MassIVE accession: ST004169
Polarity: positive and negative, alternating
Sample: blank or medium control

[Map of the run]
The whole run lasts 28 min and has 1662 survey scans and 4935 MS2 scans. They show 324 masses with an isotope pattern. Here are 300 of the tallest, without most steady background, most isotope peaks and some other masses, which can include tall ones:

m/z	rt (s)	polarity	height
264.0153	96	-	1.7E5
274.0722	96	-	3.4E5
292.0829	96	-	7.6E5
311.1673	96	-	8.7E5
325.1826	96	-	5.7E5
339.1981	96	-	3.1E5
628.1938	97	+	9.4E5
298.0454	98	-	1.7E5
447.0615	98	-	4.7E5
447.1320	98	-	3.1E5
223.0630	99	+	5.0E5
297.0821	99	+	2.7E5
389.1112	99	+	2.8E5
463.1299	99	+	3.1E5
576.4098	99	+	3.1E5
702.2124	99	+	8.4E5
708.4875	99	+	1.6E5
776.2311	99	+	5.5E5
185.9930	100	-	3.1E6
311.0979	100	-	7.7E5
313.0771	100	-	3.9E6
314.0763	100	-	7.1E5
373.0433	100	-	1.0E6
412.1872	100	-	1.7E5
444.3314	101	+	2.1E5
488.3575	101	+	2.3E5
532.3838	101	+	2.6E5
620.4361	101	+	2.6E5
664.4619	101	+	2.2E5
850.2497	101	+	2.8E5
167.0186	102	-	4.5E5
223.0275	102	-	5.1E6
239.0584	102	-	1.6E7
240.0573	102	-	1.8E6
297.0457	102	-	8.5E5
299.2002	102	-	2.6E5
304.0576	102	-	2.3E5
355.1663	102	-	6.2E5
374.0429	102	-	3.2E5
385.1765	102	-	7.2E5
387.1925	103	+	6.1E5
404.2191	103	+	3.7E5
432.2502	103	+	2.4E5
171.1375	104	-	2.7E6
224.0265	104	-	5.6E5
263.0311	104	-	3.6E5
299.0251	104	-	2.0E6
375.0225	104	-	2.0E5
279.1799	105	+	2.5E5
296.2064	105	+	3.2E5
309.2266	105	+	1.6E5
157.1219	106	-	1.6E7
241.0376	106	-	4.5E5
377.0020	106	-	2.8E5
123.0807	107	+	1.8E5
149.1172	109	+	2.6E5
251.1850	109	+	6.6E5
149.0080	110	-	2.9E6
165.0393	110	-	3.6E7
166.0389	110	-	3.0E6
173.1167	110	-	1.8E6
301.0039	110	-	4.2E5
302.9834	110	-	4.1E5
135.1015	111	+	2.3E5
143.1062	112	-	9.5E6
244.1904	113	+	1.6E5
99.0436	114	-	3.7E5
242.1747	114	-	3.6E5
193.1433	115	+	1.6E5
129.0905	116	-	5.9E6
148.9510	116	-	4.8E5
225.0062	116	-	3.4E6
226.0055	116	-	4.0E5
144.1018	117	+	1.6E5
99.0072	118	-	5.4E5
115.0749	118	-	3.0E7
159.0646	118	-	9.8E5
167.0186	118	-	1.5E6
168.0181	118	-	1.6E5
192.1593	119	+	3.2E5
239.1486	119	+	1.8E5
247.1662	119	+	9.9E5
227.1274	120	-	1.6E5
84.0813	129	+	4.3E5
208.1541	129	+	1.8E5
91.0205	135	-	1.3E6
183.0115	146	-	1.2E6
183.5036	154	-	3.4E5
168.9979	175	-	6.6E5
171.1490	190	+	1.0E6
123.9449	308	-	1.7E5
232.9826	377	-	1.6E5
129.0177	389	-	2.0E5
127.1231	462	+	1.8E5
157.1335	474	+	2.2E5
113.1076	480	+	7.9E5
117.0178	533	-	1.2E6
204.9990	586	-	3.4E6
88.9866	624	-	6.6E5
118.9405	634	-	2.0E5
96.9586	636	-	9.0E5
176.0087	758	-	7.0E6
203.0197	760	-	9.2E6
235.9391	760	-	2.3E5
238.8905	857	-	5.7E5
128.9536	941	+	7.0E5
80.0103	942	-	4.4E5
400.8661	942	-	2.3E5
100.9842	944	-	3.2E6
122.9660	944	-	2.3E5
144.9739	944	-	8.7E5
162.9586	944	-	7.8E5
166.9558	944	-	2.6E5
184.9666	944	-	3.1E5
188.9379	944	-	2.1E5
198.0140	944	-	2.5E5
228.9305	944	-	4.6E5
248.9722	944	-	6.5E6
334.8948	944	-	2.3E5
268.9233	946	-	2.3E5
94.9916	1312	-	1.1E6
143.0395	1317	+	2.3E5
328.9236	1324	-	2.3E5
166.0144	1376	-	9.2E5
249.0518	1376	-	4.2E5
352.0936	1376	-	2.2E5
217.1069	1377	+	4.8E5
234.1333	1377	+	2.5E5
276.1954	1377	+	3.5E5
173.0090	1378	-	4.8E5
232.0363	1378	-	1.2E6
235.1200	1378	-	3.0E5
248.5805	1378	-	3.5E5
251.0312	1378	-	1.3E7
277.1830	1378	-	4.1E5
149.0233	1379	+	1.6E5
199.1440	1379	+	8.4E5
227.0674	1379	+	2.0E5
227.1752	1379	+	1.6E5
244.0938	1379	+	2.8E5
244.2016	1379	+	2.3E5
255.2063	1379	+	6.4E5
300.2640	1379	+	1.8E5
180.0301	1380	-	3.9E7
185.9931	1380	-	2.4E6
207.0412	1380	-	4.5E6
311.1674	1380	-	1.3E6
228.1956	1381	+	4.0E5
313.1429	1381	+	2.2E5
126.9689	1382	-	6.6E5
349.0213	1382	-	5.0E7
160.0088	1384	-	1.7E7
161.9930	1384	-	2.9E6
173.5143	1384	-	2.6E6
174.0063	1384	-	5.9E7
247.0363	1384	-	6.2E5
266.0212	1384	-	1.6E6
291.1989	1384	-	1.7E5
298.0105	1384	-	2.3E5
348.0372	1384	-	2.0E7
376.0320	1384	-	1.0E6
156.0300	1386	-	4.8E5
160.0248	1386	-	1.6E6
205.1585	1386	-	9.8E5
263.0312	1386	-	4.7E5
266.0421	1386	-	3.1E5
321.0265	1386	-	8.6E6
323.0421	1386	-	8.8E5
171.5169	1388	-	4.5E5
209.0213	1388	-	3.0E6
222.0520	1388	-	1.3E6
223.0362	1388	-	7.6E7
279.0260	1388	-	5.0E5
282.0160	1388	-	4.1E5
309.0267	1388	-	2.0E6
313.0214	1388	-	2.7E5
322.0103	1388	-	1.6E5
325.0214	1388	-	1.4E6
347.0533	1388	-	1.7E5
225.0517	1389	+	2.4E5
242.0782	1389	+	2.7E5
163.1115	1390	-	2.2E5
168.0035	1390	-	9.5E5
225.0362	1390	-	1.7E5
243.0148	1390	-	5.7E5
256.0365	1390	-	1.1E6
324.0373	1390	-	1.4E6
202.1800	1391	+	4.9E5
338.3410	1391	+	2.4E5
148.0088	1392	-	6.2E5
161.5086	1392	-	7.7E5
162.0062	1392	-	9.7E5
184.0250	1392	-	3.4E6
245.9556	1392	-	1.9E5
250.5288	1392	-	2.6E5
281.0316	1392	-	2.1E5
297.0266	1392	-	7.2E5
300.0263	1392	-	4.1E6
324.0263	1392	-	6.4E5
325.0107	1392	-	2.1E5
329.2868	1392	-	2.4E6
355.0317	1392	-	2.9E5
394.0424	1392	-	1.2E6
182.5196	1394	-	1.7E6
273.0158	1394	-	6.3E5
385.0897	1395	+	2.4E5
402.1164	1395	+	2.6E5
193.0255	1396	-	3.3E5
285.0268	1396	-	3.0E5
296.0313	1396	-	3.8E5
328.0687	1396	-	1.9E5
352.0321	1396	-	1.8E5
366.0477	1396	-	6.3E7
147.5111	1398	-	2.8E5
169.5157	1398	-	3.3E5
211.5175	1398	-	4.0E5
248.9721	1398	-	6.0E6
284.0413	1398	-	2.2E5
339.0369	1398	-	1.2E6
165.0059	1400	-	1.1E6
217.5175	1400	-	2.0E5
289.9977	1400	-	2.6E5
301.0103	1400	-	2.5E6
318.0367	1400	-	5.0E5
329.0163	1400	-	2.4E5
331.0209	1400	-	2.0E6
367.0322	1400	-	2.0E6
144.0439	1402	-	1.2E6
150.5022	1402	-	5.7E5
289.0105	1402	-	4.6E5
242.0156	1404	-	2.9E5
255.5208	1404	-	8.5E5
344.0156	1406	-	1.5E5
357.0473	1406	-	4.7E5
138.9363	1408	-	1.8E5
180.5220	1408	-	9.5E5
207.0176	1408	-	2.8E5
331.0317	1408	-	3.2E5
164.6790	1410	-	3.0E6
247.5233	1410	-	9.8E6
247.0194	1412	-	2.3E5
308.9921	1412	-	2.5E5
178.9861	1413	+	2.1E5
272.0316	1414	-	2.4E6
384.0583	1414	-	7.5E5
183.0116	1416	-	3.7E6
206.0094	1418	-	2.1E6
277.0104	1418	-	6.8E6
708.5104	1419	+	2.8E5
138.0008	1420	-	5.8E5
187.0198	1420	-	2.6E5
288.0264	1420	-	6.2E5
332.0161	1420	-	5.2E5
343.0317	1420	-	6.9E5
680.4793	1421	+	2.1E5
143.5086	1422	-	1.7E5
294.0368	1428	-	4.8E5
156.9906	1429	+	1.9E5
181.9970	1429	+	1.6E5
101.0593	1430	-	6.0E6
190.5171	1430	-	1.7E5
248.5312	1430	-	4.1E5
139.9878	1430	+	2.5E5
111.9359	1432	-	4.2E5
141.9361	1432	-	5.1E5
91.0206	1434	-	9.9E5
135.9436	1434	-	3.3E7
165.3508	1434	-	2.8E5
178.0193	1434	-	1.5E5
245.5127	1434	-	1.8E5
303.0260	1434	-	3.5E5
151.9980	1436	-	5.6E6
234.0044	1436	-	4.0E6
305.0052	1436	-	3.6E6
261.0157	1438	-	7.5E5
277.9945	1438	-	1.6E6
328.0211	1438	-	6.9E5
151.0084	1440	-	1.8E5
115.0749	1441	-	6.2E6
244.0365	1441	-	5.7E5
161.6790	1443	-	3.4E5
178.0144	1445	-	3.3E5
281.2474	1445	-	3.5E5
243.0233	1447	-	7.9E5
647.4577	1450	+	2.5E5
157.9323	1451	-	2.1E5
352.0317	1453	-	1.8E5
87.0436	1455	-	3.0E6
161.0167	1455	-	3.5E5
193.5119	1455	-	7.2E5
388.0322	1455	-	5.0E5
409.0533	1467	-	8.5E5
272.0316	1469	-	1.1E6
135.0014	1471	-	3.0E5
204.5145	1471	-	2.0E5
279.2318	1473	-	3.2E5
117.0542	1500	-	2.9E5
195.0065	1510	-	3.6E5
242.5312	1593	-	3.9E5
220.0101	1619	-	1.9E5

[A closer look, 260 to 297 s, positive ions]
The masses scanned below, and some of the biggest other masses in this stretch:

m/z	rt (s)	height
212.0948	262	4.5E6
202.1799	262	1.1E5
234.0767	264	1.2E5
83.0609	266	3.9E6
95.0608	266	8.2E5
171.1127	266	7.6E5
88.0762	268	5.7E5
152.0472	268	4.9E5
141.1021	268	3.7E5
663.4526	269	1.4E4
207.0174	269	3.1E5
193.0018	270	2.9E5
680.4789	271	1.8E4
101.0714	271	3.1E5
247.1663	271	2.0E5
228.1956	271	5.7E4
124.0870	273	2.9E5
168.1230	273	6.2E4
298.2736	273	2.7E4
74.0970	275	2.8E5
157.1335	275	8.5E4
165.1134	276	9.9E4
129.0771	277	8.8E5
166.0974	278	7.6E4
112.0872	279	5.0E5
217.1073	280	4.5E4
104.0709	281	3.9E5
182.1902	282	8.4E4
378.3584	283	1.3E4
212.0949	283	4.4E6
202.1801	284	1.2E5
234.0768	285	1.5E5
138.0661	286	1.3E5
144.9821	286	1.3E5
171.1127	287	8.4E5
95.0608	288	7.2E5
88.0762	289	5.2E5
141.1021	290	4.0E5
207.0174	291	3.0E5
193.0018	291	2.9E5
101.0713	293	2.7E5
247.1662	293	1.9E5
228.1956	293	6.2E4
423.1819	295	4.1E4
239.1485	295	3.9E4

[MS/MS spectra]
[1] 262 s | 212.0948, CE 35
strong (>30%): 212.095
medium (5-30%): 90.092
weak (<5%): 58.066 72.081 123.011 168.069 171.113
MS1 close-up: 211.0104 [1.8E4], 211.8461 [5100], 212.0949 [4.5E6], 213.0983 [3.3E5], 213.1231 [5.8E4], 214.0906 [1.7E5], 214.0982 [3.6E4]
The ion is C7H18NO4S+. Confidence 1.00. Class: Organic sulfonic acids and derivatives.
Peaks: 58.066: C3H8N+; 72.081: C4H10N+; 90.092: C4H12NO+; 123.011: C3H7O3S+ (C4H11NO lost); 168.069: C5H14NO3S+ (C2H4O lost); 212.095: precursor

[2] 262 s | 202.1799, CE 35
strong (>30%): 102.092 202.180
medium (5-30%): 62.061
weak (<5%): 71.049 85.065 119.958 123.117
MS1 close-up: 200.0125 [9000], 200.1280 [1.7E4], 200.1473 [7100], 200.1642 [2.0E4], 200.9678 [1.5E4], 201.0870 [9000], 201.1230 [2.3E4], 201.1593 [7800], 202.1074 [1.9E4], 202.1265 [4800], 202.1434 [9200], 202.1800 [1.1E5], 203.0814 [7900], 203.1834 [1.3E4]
Tentatively 4-Hydroxy-1-(2-hydroxyethyl)-2,2,6,6-tetramethylpiperidine, CC1(C)CC(O)CC(C)(C)N1CCO or a related isomer (C11H23NO2, [M+H]+). Confidence 0.53. Class: Piperidines.
Peaks: 62.061: C2H8NO+; 71.049: C4H7O+; 85.065: C5H9O+; 102.092: C5H12NO+; 123.117: C9H15+; 202.180: precursor
Chance of each structure for C11H23NO2 [M+H]+: 4-Hydroxy-1-(2-hydroxyethyl)-2,2,6,6-tetramethylpiperidine, CC1(C)CC(O)CC(C)(C)N1CCO, p=39%; 1-(2-hydroxyethyl)-2,2,5,6-tetramethylpiperidin-4-ol, CC1C(O)CC(C)(C)N(CCO)C1C, p=4%; 1-(2-hydroxyethyl)-2,2,5,5-tetramethylpiperidin-4-ol, CC1(C)CN(CCO)C(C)(C)CC1O, p=4%; something else, p=53%

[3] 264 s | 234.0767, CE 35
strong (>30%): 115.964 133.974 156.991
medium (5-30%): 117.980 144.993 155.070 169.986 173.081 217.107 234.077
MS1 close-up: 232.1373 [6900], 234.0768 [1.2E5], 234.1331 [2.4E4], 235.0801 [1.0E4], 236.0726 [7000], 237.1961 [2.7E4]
The ion is C7H17NNaO4S+. This ion alone may not settle the call. Much of the strong signal is not assigned to this ion.

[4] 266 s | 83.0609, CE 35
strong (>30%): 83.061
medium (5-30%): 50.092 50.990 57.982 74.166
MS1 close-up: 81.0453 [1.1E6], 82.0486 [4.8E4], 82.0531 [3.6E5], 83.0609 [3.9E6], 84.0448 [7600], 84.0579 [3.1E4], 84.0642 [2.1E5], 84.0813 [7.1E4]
Ion formula probably C4H7N2+. This ion alone may not settle the call.

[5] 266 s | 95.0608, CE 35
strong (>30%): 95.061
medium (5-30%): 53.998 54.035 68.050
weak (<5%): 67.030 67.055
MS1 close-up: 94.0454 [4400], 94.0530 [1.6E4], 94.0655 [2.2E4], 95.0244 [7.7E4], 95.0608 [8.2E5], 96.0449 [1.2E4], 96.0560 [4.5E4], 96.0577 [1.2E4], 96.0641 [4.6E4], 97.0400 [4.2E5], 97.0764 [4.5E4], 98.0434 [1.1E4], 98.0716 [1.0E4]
The ion is C5H7N2+. Confidence 0.93.
Peaks: 54.035: C3H4N+ (C2H3N lost); 67.030: C3H3N2+ (C2H4 lost); 68.050: C4H6N+ (HCN lost); 95.061: precursor

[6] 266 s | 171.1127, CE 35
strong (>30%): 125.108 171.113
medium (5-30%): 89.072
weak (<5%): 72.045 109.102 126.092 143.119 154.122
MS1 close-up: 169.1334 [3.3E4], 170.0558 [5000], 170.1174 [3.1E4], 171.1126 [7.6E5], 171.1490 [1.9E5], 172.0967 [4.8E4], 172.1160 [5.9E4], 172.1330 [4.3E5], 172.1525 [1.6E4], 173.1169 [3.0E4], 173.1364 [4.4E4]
The ion is C8H15N2O2+. Confidence 0.99.
Peaks: 72.045: C3H6NO+ (C5H9NO lost); 89.072: C3H9N2O+ (C5H6O lost); 125.108: C7H13N2+ (CH2O2 lost); 126.092: C7H12NO+ (CH3NO lost); 143.119: C7H15N2O+ (CO lost); 171.113: precursor
Chance of each structure for C8H14N2O2 [M+H]+: 2-methyl-5-propan-2-yl-2,5-dihydropyrazine-3,6-diol, CC1N=C(O)C(C(C)C)N=C1O, p=10%; 1,5-diazecane-2,6-dione, O=C1CCCCNC(=O)CCN1, p=5%; something else, p=85%

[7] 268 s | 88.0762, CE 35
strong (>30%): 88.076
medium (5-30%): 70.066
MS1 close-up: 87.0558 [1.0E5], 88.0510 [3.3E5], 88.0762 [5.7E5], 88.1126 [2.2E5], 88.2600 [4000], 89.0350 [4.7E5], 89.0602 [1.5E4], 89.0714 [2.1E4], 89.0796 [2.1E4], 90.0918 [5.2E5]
The ion is C4H10NO+. A better scan would help confirm this. Confidence 0.98.
Peaks: 70.066: C4H8N+ (H2O lost); 88.076: precursor
Chance of each structure for C4H9NO [M+H]+: 2-(1-Aziridinyl)ethanol, OCCN1CC1, p=9%; (1-methylaziridin-2-yl)methanol, CN1CC1CO, p=4%; 3-aminobut-3-en-2-ol, C=C(N)C(C)O, p=3%; 2-(methylamino)prop-2-en-1-ol, C=C(CO)NC, p=3%; something else, p=81%

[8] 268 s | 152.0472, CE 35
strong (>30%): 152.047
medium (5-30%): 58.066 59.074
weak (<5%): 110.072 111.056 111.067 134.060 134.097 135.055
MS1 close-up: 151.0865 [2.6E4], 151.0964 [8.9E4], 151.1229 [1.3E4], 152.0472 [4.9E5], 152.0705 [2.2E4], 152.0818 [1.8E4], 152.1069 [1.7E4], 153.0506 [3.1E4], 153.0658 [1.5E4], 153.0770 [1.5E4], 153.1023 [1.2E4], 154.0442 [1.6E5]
The ion is C6H11KNO+. This ion alone may not settle the call. Confidence 0.96.
Peaks: 58.066: C3H8N+ (C3H3KO lost); 152.047: precursor

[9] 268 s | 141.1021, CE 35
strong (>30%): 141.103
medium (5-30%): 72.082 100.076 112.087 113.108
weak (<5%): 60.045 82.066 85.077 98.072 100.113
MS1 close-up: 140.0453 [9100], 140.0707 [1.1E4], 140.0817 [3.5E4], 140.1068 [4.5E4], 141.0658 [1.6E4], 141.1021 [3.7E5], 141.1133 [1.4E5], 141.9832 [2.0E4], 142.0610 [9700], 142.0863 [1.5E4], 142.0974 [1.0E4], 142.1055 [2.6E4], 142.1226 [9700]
The ion is C7H13N2O+. Confidence 0.99.
Peaks: 60.045: C2H6NO+ (C5H7N lost); 72.082: C4H10N+ (C3H3NO lost); 82.066: C5H8N+ (C2H5NO lost); 85.077: C4H9N2+ (C3H4O lost); 100.076: C5H10NO+ (C2H3N lost); 113.108: C6H13N2+ (CO lost); 141.103: precursor

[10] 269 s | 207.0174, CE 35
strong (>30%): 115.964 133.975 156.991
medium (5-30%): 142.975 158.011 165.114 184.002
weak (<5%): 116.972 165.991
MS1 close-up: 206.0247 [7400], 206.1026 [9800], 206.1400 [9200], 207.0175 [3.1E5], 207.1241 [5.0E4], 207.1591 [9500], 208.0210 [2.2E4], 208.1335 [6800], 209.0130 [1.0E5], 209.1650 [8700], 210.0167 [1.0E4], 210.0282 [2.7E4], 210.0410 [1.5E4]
Likely inorganic or metal-containing ion. Confidence 0.80.

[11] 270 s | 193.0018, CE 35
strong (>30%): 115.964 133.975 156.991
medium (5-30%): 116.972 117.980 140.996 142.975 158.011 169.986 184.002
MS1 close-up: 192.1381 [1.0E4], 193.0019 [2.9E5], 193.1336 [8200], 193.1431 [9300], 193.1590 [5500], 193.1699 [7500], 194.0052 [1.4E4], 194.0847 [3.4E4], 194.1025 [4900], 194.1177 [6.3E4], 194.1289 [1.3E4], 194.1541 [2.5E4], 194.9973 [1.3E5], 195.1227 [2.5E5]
Likely inorganic or metal-containing ion. Confidence 0.80.

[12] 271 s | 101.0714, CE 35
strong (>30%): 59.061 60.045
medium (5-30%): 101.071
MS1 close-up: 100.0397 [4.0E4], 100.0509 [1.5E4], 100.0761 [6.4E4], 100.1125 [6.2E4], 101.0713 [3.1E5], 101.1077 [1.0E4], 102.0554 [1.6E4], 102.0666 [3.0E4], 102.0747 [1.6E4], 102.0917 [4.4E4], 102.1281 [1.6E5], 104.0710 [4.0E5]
Ion formula probably C4H9N2O+. Confidence 0.85.
Peaks: 59.061: C2H7N2+ (C2H2O lost); 60.045: C2H6NO+ (C2H3N lost); 101.071: precursor

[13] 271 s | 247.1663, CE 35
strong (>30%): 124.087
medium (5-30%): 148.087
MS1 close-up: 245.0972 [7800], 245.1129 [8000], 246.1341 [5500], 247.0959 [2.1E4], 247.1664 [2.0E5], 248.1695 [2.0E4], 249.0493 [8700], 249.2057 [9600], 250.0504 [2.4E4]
Ion formula probably C12H19N6+. The call may need more than this one scan. Confidence 0.77.
Peaks: 124.087: C6H10N3+; 148.087: C8H10N3+ (C4H9N3 lost)

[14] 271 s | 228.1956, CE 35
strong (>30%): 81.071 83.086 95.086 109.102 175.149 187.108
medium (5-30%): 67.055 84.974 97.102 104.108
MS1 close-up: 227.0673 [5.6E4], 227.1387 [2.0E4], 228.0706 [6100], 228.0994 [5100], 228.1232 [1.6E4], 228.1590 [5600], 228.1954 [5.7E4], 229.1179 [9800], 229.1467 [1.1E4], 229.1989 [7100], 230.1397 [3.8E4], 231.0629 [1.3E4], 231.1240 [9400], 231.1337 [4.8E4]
Likely formula C13H25NO2 ([M+H]+, ion C13H26NO2+). Confidence 0.81.
Peaks: 67.055: C5H7+; 81.071: C6H9+; 83.086: C6H11+; 95.086: C7H11+; 97.102: C7H13+; 104.108: C5H14NO+; 109.102: C8H13+; 175.149: C13H19+ (2 H2O + NH3 lost)

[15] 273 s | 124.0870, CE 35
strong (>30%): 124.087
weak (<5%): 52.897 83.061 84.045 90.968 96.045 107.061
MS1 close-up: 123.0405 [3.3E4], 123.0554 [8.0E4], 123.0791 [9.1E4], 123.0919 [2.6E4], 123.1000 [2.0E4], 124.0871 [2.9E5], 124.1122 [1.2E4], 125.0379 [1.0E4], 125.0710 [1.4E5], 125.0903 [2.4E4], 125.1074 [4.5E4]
The ion is C6H10N3+. Confidence 1.00. Class: Diazines.
Peaks: 83.061: C4H7N2+ (C2H3N lost); 107.061: C6H7N2+ (NH3 lost); 124.087: precursor

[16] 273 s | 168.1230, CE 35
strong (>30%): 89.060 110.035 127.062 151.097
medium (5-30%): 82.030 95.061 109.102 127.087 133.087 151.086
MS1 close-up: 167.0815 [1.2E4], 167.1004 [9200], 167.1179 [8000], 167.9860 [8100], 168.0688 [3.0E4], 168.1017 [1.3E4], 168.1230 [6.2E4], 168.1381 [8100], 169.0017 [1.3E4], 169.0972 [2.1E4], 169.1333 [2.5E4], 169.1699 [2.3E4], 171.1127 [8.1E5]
Likely formula C6H14O4 ([M+NH4]+, ion C6H18NO4+). The spectrum may be mixed.

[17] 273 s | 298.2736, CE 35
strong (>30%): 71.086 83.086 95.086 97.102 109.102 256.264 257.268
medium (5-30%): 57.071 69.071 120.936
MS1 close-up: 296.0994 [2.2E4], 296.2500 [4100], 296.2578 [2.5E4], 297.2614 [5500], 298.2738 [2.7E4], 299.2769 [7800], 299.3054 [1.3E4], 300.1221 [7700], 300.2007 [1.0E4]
Ion formula probably C18H36NO2+. Confidence 0.69.
Peaks: 57.071: C4H9+; 69.071: C5H9+; 71.086: C5H11+; 83.086: C6H11+; 95.086: C7H11+; 97.102: C7H13+; 109.102: C8H13+; 256.264: C16H34NO+ (C2H2O lost)
Chance of each structure for C18H35NO2 [M+H]+: N-acetylhexadecanamide, CCCCCCCCCCCCCCCC(=O)NC(C)=O, p=17%; something else, p=83%

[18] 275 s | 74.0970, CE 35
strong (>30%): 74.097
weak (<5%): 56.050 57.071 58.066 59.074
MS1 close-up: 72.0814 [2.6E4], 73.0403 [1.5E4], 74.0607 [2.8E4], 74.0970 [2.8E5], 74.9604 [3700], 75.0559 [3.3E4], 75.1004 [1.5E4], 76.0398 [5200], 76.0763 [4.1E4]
The ion is C4H12N+. Confidence 1.00. Class: Organonitrogen compounds.
Peaks: 57.071: C4H9+ (NH3 lost); 58.066: C3H8N+ (CH4 lost); 74.097: precursor

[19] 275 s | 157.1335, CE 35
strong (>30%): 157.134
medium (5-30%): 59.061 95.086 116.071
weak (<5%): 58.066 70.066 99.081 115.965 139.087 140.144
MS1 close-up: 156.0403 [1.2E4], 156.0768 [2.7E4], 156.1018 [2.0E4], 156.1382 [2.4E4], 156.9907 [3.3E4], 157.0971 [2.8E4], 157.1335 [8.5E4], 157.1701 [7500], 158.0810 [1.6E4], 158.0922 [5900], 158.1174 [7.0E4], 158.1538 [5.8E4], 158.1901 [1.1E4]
Ion formula probably C8H17N2O+. Confidence 0.61.
Peaks: 58.066: C3H8N+ (C5H9NO lost); 59.061: C2H7N2+ (C6H10O lost); 70.066: C4H8N+ (C4H9NO lost); 95.086: C7H11+ (CH6N2O lost); 99.081: C6H11O+ (C2H6N2 lost); 157.134: precursor

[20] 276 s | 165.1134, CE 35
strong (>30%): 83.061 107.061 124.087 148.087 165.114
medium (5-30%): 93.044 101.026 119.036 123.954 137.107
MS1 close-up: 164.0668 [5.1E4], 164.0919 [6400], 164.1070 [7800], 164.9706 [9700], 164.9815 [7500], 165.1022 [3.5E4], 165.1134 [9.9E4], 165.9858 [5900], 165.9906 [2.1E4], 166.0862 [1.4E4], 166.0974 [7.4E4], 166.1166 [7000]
The ion is C8H13N4+. Confidence 1.00.
Peaks: 83.061: C4H7N2+ (C4H6N2 lost); 93.044: C5H5N2+ (C3H8N2 lost); 107.061: C6H7N2+ (C2H6N2 lost); 124.087: C6H10N3+ (C2H3N lost); 148.087: C8H10N3+ (NH3 lost); 165.114: precursor

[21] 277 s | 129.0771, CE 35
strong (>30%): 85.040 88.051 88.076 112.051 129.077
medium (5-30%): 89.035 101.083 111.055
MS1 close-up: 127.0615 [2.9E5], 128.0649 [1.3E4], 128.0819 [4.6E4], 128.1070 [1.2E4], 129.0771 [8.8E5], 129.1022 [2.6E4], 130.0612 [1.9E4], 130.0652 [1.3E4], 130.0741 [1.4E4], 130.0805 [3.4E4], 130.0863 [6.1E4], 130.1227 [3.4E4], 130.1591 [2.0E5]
The ion is C4H9N4O+. Confidence 0.96. Class: Carboxylic acids and derivatives.
Peaks: 85.040: C3H5N2O+ (CH4N2 lost); 112.051: C4H6N3O+ (NH3 lost); 129.077: precursor

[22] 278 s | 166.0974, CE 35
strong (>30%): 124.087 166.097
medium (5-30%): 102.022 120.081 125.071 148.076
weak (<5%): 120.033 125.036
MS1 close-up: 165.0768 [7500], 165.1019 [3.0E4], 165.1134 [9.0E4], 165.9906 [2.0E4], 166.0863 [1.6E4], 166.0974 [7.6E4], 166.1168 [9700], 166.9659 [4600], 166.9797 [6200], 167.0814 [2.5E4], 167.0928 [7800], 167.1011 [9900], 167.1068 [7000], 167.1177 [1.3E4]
Likely formula C8H11N3O ([M+H]+, ion C8H12N3O+). Confidence 0.96. Class: Organonitrogen compounds.
Peaks: 124.087: C6H10N3+ (C2H2O lost); 125.071: C6H9N2O+ (C2H3N lost); 166.097: precursor
Chance of each structure for C8H11N3O [M+H]+: N-(2,5-dimethylpyrimidin-4-yl)acetamide, CC(=O)Nc1nc(C)ncc1C (in silico), p=8%; N-(2,6-dimethylpyrimidin-4-yl)acetamide, CC(=O)Nc1cc(C)nc(C)n1 (in silico), p=6%; N-(4,6-dimethylpyrimidin-2-yl)acetamide, CC(=O)Nc1nc(C)cc(C)n1, p=6%; something else, p=80%

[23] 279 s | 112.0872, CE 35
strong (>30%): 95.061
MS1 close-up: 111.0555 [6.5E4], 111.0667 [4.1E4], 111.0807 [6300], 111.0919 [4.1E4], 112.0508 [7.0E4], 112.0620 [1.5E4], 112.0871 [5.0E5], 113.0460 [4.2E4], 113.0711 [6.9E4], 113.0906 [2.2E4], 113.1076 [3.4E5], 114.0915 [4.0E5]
Ion formula probably C5H10N3+. This ion alone may not settle the call. Confidence 0.55.
Peaks: 95.061: C5H7N2+ (NH3 lost)

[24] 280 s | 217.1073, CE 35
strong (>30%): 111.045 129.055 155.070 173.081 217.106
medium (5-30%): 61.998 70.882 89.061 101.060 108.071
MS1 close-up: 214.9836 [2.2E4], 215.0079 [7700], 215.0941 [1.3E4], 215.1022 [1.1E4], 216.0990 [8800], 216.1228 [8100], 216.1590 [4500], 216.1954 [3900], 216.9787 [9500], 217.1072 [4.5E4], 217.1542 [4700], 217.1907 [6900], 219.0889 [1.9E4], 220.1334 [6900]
Ion formula probably C10H17O5+. The call may need more than this one scan. Confidence 0.56.
Peaks: 89.061: C4H9O2+; 101.060: C5H9O2+; 111.045: C6H7O2+; 129.055: C6H9O3+ (C4H8O2 lost); 155.070: C8H11O3+ (C2H6O2 lost); 173.081: C8H13O4+ (C2H4O lost); 217.106: precursor
Chance of each structure: bis(2-hydroxyethyl) hexanedioate, O=C(CCCCC(=O)OCCO)OCCO as [M+H-H2O]+, p=7%; Lactone G (AA-DEG), O=C1CCCCC(=O)OCCOCCO1 as [M+H]+, p=7%; 6-[2-(2-hydroxyethoxy)ethoxy]-6-oxohexanoic acid, O=C(O)CCCCC(=O)OCCOCCO as [M+H-H2O]+, p=5%; something else, p=81%

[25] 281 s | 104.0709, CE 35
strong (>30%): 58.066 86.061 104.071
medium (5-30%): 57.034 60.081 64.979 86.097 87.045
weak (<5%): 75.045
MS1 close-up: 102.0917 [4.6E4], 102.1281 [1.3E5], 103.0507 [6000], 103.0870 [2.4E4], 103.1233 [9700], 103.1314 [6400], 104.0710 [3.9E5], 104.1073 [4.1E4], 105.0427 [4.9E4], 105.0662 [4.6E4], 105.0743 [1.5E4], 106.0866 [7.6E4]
Tentatively 3-aminoisobutanoic acid, CC(CN)C(=O)O or a related isomer (C4H9NO2, [M+H]+). Confidence 0.56.
Peaks: 57.034: C3H5O+ (CH5NO lost); 58.066: C3H8N+ (CH2O2 lost); 60.081: C3H10N+ (CO2 lost); 75.045: C3H7O2+ (CH3N lost); 86.061: C4H8NO+ (H2O lost); 87.045: C4H7O2+ (NH3 lost); 104.071: precursor
Chance of each structure for C4H9NO2 [M+H]+: 3-aminoisobutanoic acid, CC(CN)C(=O)O, p=34%; something else, p=66%

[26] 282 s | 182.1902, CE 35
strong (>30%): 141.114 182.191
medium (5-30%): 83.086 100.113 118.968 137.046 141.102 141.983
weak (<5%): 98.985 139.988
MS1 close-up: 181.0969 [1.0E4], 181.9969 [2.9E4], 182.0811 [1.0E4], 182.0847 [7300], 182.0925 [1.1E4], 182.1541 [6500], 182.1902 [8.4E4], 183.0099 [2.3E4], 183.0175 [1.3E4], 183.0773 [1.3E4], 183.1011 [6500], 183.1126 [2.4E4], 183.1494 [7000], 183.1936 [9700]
Ion formula probably C12H24N+.

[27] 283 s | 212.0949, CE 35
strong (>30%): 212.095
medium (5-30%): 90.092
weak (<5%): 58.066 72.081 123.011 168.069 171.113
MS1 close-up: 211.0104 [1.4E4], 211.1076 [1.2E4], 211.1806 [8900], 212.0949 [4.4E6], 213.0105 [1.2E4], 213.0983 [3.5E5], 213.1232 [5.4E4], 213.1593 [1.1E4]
The ion is C7H18NO4S+. Confidence 1.00. Class: Organic sulfonic acids and derivatives.
Peaks: 58.066: C3H8N+; 72.081: C4H10N+; 90.092: C4H12NO+; 123.011: C3H7O3S+ (C4H11NO lost); 168.069: C5H14NO3S+ (C2H4O lost); 212.095: precursor

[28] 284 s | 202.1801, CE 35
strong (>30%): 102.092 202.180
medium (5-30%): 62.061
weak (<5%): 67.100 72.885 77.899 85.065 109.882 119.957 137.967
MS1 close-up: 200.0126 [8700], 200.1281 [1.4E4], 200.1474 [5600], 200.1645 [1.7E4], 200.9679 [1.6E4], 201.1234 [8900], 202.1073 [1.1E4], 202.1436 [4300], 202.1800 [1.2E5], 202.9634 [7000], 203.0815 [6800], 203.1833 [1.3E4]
Tentatively 4-Hydroxy-1-(2-hydroxyethyl)-2,2,6,6-tetramethylpiperidine, CC1(C)CC(O)CC(C)(C)N1CCO or a related isomer (C11H23NO2, [M+H]+). Confidence 0.51. Class: Piperidines.
Peaks: 62.061: C2H8NO+; 85.065: C5H9O+; 102.092: C5H12NO+; 202.180: precursor
Chance of each structure for C11H23NO2 [M+H]+: 4-Hydroxy-1-(2-hydroxyethyl)-2,2,6,6-tetramethylpiperidine, CC1(C)CC(O)CC(C)(C)N1CCO, p=38%; 1-(2-hydroxyethyl)-2,2,5,6-tetramethylpiperidin-4-ol, CC1C(O)CC(C)(C)N(CCO)C1C, p=4%; 1-(2-hydroxyethyl)-2,2,5,5-tetramethylpiperidin-4-ol, CC1(C)CN(CCO)C(C)(C)CC1O, p=4%; something else, p=54%

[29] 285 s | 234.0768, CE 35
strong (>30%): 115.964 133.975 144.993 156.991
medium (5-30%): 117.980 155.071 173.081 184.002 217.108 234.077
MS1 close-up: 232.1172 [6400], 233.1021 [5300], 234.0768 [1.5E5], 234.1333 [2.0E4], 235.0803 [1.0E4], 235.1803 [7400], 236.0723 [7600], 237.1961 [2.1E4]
The ion is C7H17NNaO4S+. This ion alone may not settle the call. Much of the strong signal is not assigned to this ion.

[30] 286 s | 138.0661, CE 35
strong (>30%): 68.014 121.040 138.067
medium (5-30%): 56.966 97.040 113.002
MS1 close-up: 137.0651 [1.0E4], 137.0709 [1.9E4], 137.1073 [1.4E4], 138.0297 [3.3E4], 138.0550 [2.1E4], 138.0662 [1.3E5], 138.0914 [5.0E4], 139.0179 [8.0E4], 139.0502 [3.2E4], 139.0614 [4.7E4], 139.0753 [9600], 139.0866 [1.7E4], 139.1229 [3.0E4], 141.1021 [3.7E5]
Likely formula C6H7N3O ([M+H]+, ion C6H8N3O+). Confidence 0.73.
Peaks: 68.014: C3H2NO+ (C3H6N2 lost); 97.040: C4H5N2O+ (C2H3N lost); 121.040: C6H5N2O+ (NH3 lost); 138.067: precursor
Chance of each structure for C6H7N3O [M+H]+: isoniazid, NNC(=O)c1ccncc1, p=32%; something else, p=68%

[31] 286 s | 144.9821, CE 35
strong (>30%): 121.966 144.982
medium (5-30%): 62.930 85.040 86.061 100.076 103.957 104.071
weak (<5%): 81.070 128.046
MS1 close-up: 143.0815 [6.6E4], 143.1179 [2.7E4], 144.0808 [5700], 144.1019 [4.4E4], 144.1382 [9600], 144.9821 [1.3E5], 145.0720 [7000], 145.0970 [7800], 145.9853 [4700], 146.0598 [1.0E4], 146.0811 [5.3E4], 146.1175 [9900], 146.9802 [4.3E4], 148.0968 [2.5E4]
Likely inorganic or metal-containing ion. Confidence 0.80.

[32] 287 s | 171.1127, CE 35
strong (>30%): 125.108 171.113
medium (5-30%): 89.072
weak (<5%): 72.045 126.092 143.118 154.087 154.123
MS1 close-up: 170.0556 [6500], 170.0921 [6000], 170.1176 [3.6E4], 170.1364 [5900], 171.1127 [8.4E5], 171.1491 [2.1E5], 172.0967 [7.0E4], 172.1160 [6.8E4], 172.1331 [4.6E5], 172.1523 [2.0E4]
The ion is C8H15N2O2+. Confidence 0.99.
Peaks: 72.045: C3H6NO+ (C5H9NO lost); 89.072: C3H9N2O+ (C5H6O lost); 125.108: C7H13N2+ (CH2O2 lost); 126.092: C7H12NO+ (CH3NO lost); 143.118: C7H15N2O+ (CO lost); 154.087: C8H12NO2+ (NH3 lost); 171.113: precursor
Chance of each structure for C8H14N2O2 [M+H]+: 2-methyl-5-propan-2-yl-2,5-dihydropyrazine-3,6-diol, CC1N=C(O)C(C(C)C)N=C1O, p=10%; 1,5-diazecane-2,6-dione, O=C1CCCCNC(=O)CCN1, p=5%; something else, p=85%

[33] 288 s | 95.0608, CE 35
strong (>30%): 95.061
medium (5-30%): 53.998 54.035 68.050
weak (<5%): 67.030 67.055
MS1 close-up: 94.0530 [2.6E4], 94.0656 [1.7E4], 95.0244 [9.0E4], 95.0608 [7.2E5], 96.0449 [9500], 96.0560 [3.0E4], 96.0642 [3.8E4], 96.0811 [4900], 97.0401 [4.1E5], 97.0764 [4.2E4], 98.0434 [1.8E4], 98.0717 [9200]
The ion is C5H7N2+. Confidence 0.93.
Peaks: 54.035: C3H4N+ (C2H3N lost); 67.030: C3H3N2+ (C2H4 lost); 68.050: C4H6N+ (HCN lost); 95.061: precursor

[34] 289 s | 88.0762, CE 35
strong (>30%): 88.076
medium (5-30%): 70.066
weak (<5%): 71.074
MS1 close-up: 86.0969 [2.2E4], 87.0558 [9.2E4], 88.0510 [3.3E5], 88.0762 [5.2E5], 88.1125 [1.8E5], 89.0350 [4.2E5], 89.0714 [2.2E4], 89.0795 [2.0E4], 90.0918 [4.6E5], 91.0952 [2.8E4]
Likely formula C4H9NO ([M+H]+, ion C4H10NO+). A better scan would help confirm this. Confidence 0.77. The spectrum may be mixed.
Peaks: 70.066: C4H8N+ (H2O lost); 88.076: precursor
Chance of each structure for C4H9NO [M+H]+: 2-(1-Aziridinyl)ethanol, OCCN1CC1, p=31%; 3-aminobut-3-en-2-ol, C=C(N)C(C)O, p=5%; (1-methylaziridin-2-yl)methanol, CN1CC1CO, p=4%; something else, p=60%

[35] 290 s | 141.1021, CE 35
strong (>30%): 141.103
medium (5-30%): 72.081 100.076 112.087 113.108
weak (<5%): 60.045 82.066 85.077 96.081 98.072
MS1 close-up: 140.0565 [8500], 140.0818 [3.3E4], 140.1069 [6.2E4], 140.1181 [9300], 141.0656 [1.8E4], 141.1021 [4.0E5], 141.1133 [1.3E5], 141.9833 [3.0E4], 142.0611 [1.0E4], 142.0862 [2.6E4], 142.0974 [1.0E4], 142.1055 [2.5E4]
The ion is C7H13N2O+. Confidence 0.99.
Peaks: 60.045: C2H6NO+ (C5H7N lost); 72.081: C4H10N+ (C3H3NO lost); 82.066: C5H8N+ (C2H5NO lost); 85.077: C4H9N2+ (C3H4O lost); 96.081: C6H10N+ (CH3NO lost); 100.076: C5H10NO+ (C2H3N lost); 113.108: C6H13N2+ (CO lost); 141.103: precursor

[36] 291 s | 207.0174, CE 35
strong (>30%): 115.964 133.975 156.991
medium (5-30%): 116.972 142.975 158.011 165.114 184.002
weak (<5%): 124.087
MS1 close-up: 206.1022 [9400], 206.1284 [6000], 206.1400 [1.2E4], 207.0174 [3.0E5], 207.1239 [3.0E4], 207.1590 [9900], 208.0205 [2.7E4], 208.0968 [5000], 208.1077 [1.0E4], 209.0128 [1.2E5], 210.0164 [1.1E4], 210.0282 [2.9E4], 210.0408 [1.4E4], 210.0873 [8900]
Likely inorganic or metal-containing ion. Confidence 0.80.

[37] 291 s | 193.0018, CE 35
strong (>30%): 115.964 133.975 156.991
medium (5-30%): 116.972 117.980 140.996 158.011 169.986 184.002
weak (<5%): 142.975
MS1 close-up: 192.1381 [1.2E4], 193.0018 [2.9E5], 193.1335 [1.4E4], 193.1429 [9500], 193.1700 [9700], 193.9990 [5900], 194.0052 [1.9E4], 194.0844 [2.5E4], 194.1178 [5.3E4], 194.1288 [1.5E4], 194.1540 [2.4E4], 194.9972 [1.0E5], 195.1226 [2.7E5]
Likely inorganic or metal-containing ion. Confidence 0.80.

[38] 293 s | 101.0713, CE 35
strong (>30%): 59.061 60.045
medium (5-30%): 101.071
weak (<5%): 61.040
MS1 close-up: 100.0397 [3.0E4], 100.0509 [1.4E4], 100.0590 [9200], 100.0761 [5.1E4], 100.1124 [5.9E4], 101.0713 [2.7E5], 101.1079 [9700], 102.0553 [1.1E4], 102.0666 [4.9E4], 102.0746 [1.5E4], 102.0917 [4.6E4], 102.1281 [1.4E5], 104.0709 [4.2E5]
The ion is C4H9N2O+. Confidence 1.00.
Peaks: 59.061: C2H7N2+ (C2H2O lost); 60.045: C2H6NO+ (C2H3N lost); 101.071: precursor

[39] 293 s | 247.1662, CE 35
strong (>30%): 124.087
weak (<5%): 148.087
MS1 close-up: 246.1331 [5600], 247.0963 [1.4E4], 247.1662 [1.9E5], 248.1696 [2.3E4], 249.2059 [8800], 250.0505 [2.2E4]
Ion formula probably C12H19N6+. The call may need more than this one scan. Confidence 0.83.
Peaks: 124.087: C6H10N3+; 148.087: C8H10N3+ (C4H9N3 lost)

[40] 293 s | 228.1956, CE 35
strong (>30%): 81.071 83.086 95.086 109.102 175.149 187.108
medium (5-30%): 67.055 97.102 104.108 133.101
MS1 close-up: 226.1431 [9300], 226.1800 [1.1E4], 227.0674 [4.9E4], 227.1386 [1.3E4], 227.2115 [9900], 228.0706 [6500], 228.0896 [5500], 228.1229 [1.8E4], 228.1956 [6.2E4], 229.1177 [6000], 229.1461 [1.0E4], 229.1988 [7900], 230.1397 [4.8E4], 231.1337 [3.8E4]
Likely formula C13H25NO2 ([M+H]+, ion C13H26NO2+). A better scan would help confirm this. Confidence 0.80.
Peaks: 67.055: C5H7+; 81.071: C6H9+; 83.086: C6H11+; 95.086: C7H11+; 97.102: C7H13+; 104.108: C5H14NO+; 109.102: C8H13+; 133.101: C10H13+; 175.149: C13H19+ (2 H2O + NH3 lost)

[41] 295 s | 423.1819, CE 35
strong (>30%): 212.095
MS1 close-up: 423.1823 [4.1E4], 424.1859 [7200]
Ion formula probably C14H35N2O8S2+. This ion alone may not settle the call. Confidence 0.86.

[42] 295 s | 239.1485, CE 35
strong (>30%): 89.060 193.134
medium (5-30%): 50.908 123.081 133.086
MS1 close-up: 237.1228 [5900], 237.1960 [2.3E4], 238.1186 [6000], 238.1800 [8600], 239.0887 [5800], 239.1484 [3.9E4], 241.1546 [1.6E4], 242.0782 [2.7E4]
Tentatively pentaethylene glycol, OCCOCCOCCOCCOCCO (C10H22O6, [M+H]+). Confidence 0.64.
Peaks: 89.060: C4H9O2+; 123.081: C8H11O+; 133.086: C6H13O3+
Chance of each structure for C10H22O6 [M+H]+: pentaethylene glycol, OCCOCCOCCOCCOCCO, p=64%; something else, p=36%

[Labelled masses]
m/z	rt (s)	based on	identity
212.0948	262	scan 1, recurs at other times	C7H18NO4S+ (perhaps background, or a peak's tail)
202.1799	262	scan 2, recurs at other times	tentatively 4-Hydroxy-1-(2-hydroxyethyl)-2,2,6,6-tetramethylpiperidine or an isomer, C11H23NO2 [M+H]+, usually a lab contaminant (perhaps background, or a peak's tail)
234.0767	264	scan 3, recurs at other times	probably C7H17NNaO4S+ (the spectrum may be mixed) (perhaps background, or a peak's tail)
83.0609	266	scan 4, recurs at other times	tentatively C4H7N2+ (perhaps background, or a peak's tail)
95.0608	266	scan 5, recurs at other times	C5H7N2+ (perhaps background, or a peak's tail)
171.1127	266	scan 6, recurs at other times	C8H15N2O2+ (perhaps background, or a peak's tail)
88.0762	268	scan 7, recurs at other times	probably C4H10NO+ (perhaps background, or a peak's tail)
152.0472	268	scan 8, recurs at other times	probably C6H11KNO+ (perhaps background, or a peak's tail)
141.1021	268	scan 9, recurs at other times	C7H13N2O+ (perhaps background, or a peak's tail)
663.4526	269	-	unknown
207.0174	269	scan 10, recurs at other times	probably an inorganic or metal-containing ion (perhaps background, or a peak's tail)
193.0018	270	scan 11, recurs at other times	probably an inorganic or metal-containing ion (perhaps background, or a peak's tail)
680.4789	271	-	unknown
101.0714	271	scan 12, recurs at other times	tentatively C4H9N2O+ (perhaps background, or a peak's tail)
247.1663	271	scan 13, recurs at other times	tentatively C12H19N6+ (perhaps background, or a peak's tail)
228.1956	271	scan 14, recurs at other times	probably C13H25NO2 [M+H]+ (perhaps background, or a peak's tail)
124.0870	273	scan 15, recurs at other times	C6H10N3+ (perhaps background, or a peak's tail)
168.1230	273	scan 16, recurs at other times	probably C6H14O4 [M+NH4]+ (the spectrum may be mixed) (perhaps background, or a peak's tail)
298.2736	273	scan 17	tentatively C18H36NO2+
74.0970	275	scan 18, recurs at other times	C4H12N+ (perhaps background, or a peak's tail)
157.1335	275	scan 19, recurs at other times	tentatively C8H17N2O+ (perhaps background, or a peak's tail)
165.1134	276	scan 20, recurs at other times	C8H13N4+ (perhaps background, or a peak's tail)
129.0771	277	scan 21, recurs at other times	C4H9N4O+ (perhaps background, or a peak's tail)
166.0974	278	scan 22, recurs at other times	probably C8H11N3O [M+H]+ (perhaps background, or a peak's tail)
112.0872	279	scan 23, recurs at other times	tentatively C5H10N3+ (perhaps background, or a peak's tail)
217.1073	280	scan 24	tentatively C10H17O5+
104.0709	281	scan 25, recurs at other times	tentatively 3-aminoisobutanoic acid or an isomer, C4H9NO2 [M+H]+ (perhaps background, or a peak's tail)
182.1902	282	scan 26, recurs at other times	tentatively C12H24N+ (perhaps background, or a peak's tail)
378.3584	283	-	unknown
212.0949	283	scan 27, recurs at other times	C7H18NO4S+ (perhaps background, or a peak's tail)
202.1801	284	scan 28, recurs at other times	tentatively 4-Hydroxy-1-(2-hydroxyethyl)-2,2,6,6-tetramethylpiperidine or an isomer, C11H23NO2 [M+H]+, usually a lab contaminant (perhaps background, or a peak's tail)
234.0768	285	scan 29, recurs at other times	probably C7H17NNaO4S+ (the spectrum may be mixed) (perhaps background, or a peak's tail)
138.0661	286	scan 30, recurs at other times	probably C6H7N3O [M+H]+ (perhaps background, or a peak's tail)
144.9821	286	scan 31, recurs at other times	probably an inorganic or metal-containing ion (perhaps background, or a peak's tail)
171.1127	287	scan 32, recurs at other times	C8H15N2O2+ (perhaps background, or a peak's tail)
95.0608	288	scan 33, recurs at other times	C5H7N2+ (perhaps background, or a peak's tail)
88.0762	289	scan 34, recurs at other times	probably C4H9NO [M+H]+ (the spectrum may be mixed) (perhaps background, or a peak's tail)
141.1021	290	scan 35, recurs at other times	C7H13N2O+ (perhaps background, or a peak's tail)
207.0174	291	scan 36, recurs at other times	probably an inorganic or metal-containing ion (perhaps background, or a peak's tail)
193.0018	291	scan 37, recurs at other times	probably an inorganic or metal-containing ion (perhaps background, or a peak's tail)
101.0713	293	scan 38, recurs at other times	C4H9N2O+ (perhaps background, or a peak's tail)
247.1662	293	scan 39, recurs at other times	tentatively C12H19N6+ (perhaps background, or a peak's tail)
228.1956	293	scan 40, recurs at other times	probably C13H25NO2 [M+H]+ (perhaps background, or a peak's tail)
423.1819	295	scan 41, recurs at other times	tentatively C14H35N2O8S2+ (perhaps background, or a peak's tail)
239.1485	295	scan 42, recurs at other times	tentatively pentaethylene glycol, C10H22O6 [M+H]+, usually a lab contaminant (perhaps background, or a peak's tail)